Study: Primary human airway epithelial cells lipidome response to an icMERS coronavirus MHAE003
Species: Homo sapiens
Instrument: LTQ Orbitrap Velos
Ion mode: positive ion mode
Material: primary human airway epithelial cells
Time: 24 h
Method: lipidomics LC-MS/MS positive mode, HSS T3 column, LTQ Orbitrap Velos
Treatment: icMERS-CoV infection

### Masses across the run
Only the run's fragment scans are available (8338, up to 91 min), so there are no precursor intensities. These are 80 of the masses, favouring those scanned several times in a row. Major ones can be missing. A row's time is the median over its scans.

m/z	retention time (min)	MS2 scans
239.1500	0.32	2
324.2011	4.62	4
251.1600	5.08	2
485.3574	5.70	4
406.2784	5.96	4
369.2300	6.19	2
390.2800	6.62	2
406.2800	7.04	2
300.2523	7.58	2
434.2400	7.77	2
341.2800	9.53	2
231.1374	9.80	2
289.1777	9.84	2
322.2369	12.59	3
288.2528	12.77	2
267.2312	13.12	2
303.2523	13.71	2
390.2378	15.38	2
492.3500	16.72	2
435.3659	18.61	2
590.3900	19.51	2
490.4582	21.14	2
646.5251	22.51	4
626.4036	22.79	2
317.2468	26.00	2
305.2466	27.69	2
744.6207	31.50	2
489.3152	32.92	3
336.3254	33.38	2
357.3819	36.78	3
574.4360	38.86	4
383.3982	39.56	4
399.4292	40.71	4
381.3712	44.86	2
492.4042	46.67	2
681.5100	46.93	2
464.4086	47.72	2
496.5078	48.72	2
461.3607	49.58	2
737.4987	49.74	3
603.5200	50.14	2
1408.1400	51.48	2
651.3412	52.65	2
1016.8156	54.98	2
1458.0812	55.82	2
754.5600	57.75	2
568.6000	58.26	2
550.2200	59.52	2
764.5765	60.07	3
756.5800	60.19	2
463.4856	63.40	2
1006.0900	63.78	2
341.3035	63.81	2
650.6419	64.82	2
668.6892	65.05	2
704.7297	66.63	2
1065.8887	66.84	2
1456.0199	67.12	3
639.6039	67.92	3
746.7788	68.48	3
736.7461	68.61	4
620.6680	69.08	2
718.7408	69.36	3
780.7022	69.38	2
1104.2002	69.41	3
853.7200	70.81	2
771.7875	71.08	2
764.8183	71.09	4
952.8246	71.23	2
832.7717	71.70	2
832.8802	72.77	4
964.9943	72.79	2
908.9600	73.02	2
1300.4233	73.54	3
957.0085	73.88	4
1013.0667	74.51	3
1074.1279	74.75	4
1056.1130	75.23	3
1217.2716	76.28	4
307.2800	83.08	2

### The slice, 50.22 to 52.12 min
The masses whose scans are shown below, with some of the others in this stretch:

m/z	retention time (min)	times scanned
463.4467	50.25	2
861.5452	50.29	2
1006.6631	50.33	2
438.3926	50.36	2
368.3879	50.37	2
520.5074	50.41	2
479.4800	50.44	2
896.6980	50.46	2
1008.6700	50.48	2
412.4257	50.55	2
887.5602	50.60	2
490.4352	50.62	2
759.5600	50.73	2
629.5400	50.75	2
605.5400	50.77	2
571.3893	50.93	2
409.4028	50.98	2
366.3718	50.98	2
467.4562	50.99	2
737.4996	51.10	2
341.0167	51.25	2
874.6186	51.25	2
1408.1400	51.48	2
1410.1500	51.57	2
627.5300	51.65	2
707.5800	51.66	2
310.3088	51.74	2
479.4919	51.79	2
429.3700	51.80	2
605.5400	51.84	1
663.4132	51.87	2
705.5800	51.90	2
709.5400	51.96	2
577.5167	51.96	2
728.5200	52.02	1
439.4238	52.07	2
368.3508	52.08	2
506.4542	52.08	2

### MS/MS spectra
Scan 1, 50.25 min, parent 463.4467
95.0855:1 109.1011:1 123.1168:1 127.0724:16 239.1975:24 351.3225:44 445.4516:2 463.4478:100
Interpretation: Ion C27H55N6+, likely [M+H]+ of C27H54N6; structure open. (p = 0.81). Class: Triazines.
Annotated peaks: 239.1975 C11H23N6+; 351.3225 C19H39N6+ (C8H16 lost); 463.4478 precursor
Ranked candidates for C27H54N6 [M+H]+: 0.23 CC(C)(C)CC(C)(C)Nc1nc(NC(C)(C)CC(C)(C)C)nc(NC(C)(C)CC(C)(C)C)n1; 0.09 CCCCCC(C)(C)Nc1nc(NC(C)(C)CCCCC)nc(NC(C)(C)CCCCC)n1; 0.07 CCCCC(CC)CNc1nc(NCC(CC)CCCC)nc(NCC(CC)CCCC)n1; 0.06 CCCCCC(C)(C)Nc1nc(N)nc(N(C(C)(C)CCCCC)C(C)(C)CCCCC)n1; 0.55 not listed

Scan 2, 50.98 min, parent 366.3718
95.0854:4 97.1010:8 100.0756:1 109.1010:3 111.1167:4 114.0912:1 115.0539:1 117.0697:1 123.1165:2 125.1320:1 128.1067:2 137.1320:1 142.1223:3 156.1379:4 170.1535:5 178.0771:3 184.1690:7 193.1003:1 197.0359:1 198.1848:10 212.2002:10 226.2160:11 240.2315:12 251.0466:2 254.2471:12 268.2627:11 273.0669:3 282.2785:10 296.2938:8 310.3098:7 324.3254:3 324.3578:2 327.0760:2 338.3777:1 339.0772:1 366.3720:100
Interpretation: Ion C24H48NO+, likely [M+H]+ of C24H47NO; structure open. (p = 0.97). Class: Fatty Acyls.
Annotated peaks: 95.0854 C7H11+; 97.1010 C7H13+; 100.0756 C5H10NO+; 109.1010 C8H13+; 111.1167 C8H15+; 114.0912 C6H12NO+; 123.1165 C9H15+; 125.1320 C9H17+; 128.1067 C7H14NO+; 137.1320 C10H17+; 142.1223 C8H16NO+; 156.1379 C9H18NO+; 170.1535 C10H20NO+ (C14H28 lost); 184.1690 C11H22NO+ (C13H26 lost); 198.1848 C12H24NO+ (C12H24 lost); 212.2002 C13H26NO+ (C11H22 lost); 226.2160 C14H28NO+ (C10H20 lost); 240.2315 C15H30NO+ (C9H18 lost); 254.2471 C16H32NO+ (C8H16 lost); 268.2627 C17H34NO+ (C7H14 lost); 282.2785 C18H36NO+ (C6H12 lost); 296.2938 C19H38NO+ (C5H10 lost); 310.3098 C20H40NO+ (C4H8 lost); 324.3254 C21H42NO+ (C3H6 lost); 338.3777 C23H48N+ (CO lost); 366.3720 precursor

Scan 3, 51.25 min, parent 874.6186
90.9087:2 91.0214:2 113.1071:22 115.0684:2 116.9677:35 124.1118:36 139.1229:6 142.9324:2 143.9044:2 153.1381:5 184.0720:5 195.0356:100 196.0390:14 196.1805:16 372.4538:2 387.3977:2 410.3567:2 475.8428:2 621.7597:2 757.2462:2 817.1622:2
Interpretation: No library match. Formula: undetermined. Small ions: 139.1229 C8H15N2+, 124.1118 C8H14N+, 113.1071 C6H13N2+.

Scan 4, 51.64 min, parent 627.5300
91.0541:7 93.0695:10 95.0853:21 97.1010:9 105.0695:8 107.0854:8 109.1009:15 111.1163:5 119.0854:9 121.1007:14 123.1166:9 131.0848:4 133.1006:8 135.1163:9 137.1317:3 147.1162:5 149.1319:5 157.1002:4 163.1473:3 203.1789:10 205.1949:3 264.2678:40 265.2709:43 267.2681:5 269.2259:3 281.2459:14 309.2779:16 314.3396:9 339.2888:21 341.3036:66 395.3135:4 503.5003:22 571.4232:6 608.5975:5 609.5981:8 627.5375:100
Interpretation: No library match. Formula: undetermined. Small ions: 157.1002 C12H13+, 149.1319 C11H17+, 147.1162 C11H15+, 135.1163 C10H15+, 133.1006 C10H13+, 131.0848 C10H11+, 123.1166 C9H15+, 121.1007 C9H13+, 119.0854 C9H11+, 111.1163 C8H15+, 109.1009 C8H13+, 107.0854 C8H11+, 105.0695 C8H9+, 97.1010 C7H13+, 95.0853 C7H11+, 93.0695 C7H9+, 91.0541 C7H7+.

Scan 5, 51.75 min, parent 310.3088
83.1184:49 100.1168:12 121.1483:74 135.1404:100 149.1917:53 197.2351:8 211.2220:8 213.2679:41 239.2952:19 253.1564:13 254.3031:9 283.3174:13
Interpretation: Composition C20H40NO+; not identified further. This scan alone may not settle the call. Some main peaks are unassigned, so the spectrum may be mixed.

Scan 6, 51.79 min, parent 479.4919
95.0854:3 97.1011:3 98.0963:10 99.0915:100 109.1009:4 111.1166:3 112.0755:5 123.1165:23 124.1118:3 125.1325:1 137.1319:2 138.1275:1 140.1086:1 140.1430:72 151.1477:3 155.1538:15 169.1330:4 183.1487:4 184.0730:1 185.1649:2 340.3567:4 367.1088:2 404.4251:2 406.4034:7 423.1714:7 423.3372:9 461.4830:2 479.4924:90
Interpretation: Ion C31H63N2O+, likely [M+H]+ of C31H62N2O; structure open. (p = 0.90).
Annotated peaks: 98.0963 C6H12N+; 99.0915 C5H11N2+; 112.0755 C6H10NO+; 123.1165 C9H15+; 140.1430 C9H18N+; 155.1538 C9H19N2+; 169.1330 C9H17N2O+; 340.3567 C22H46NO+ (C9H17N lost); 406.4034 C27H52NO+ (C4H11N lost); 479.4924 precursor
Ranked candidates for C31H62N2O [M+H]+: 0.18 CCCCCCCCCCCCCCCCCCCCCC(=O)NC1CC(C)(C)NC(C)(C)C1 (in silico); 0.82 not listed

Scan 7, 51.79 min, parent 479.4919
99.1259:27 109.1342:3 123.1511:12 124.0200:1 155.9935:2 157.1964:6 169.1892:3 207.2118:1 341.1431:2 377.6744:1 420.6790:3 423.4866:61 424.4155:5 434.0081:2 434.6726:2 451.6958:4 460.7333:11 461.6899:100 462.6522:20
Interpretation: Composition C31H63N2O+; not identified further. This scan alone may not settle the call. Some main peaks are unassigned, so the spectrum may be mixed.

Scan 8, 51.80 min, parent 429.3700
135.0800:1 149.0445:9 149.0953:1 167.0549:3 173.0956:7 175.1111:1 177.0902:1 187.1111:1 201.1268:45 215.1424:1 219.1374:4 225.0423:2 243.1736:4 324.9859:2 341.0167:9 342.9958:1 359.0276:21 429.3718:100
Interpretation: Reads as siloxane background ion. (p = 0.95)

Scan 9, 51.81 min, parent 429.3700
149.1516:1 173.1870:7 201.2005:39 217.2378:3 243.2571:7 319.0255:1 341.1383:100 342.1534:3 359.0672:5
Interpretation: Reads as siloxane background ion. This scan alone may not settle the call. (p = 0.93)

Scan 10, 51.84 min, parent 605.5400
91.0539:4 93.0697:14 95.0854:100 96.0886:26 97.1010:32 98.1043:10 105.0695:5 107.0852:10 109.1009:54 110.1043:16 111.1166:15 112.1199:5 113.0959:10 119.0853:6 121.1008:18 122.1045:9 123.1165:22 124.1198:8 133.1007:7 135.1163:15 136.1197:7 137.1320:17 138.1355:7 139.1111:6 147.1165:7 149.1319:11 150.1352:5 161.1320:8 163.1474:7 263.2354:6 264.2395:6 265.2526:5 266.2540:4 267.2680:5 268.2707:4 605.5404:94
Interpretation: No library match. Formula: undetermined. Small ions: 163.1474 C12H19+, 161.1320 C12H17+, 149.1319 C11H17+, 147.1165 C11H15+, 137.1320 C10H17+, 135.1163 C10H15+, 133.1007 C10H13+, 123.1165 C9H15+, 121.1008 C9H13+, 119.0853 C9H11+, 111.1166 C8H15+, 109.1009 C8H13+, 107.0852 C8H11+, 97.1010 C7H13+, 95.0854 C7H11+, 93.0697 C7H9+.

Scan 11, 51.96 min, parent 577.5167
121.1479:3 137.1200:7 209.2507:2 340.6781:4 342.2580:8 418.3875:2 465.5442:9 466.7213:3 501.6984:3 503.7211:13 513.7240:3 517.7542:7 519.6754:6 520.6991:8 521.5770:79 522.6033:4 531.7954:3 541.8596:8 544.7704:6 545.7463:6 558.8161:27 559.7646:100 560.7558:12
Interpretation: Composition C37H69O4+; not identified further. This scan alone may not settle the call.

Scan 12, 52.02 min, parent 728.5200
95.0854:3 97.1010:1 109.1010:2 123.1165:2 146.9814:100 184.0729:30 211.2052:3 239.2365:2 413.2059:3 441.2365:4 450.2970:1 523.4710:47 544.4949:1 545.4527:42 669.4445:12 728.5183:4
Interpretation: Ion C38H76NNaO8P+, likely [M+Na]+ of C38H76NO8P; structure open. (p = 0.90).
Annotated peaks: 146.9814 C2H5NaO4P+; 669.4445 C35H67NaO8P+ (C3H9N lost); 728.5183 precursor

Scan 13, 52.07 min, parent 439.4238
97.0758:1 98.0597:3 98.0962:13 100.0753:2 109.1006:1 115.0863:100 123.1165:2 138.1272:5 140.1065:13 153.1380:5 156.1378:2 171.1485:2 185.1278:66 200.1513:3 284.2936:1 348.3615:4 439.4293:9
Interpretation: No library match. Tentative formulas, best first: C27H55N2O2+ 0.75. Top candidate: [M+H]+ of C27H54N2O2. If C27H55N2O2+: assigned ions: 185.1278 C9H17N2O2+, 153.1380 C9H17N2+, 140.1065 C8H14NO+, 138.1272 C9H16N+, 115.0863 C5H11N2O+, 98.0962 C6H12N+.

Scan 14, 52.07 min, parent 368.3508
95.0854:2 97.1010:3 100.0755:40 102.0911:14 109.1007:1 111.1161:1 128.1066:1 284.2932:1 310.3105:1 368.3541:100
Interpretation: Ion C23H46NO2+, likely [M+H]+ of C23H45NO2; structure open. (p = 0.76).
Annotated peaks: 95.0854 C7H11+; 97.1010 C7H13+; 100.0755 C5H10NO+; 102.0911 C5H12NO+; 368.3541 precursor

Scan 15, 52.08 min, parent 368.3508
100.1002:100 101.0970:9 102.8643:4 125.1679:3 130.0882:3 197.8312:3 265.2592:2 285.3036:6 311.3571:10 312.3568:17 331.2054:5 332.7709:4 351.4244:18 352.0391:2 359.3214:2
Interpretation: Tentative composition C23H46NO2+. This scan alone may not settle the call. Some main peaks are unassigned, so the spectrum may be mixed.

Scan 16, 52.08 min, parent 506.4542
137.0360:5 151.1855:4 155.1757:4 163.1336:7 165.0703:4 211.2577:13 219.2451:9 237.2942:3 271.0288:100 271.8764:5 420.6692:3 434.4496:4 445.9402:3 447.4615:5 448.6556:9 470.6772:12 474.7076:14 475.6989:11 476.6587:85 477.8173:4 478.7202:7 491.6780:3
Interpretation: Composition C32H60NO3+; not identified further. This scan alone may not settle the call.

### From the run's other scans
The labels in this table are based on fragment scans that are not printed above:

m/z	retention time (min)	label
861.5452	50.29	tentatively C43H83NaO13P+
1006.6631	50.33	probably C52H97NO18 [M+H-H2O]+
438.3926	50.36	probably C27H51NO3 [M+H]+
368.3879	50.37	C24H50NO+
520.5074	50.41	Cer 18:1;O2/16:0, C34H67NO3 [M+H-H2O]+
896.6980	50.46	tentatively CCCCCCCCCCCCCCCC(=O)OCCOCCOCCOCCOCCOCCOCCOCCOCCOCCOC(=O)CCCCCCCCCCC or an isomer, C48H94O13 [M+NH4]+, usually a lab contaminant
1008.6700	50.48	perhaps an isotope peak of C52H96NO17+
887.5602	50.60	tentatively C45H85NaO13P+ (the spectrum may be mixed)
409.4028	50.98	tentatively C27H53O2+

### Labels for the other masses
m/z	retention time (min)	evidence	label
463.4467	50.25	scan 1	probably C27H54N6 [M+H]+
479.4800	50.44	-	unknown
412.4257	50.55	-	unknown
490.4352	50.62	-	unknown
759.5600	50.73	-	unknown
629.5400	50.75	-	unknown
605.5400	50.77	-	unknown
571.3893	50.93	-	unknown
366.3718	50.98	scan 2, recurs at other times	probably C24H47NO [M+H]+ (perhaps background, or a peak's tail)
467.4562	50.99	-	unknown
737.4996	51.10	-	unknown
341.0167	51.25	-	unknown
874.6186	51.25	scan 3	unknown
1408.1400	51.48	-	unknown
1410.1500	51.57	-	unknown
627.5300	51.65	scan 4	unknown
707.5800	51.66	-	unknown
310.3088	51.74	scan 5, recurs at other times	probably C20H40NO+ (the spectrum may be mixed) (perhaps background, or a peak's tail)
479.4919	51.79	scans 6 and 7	probably C31H62N2O [M+H]+
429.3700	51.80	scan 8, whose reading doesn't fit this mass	unknown
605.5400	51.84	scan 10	unknown
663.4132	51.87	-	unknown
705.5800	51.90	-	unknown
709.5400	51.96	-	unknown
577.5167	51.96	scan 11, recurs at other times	probably C37H69O4+ (perhaps background, or a peak's tail)
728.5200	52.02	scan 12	probably C38H76NO8P [M+Na]+
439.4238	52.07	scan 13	unknown
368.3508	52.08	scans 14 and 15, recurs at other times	probably C23H45NO2 [M+H]+ (perhaps background, or a peak's tail)
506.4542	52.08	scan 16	probably C32H60NO3+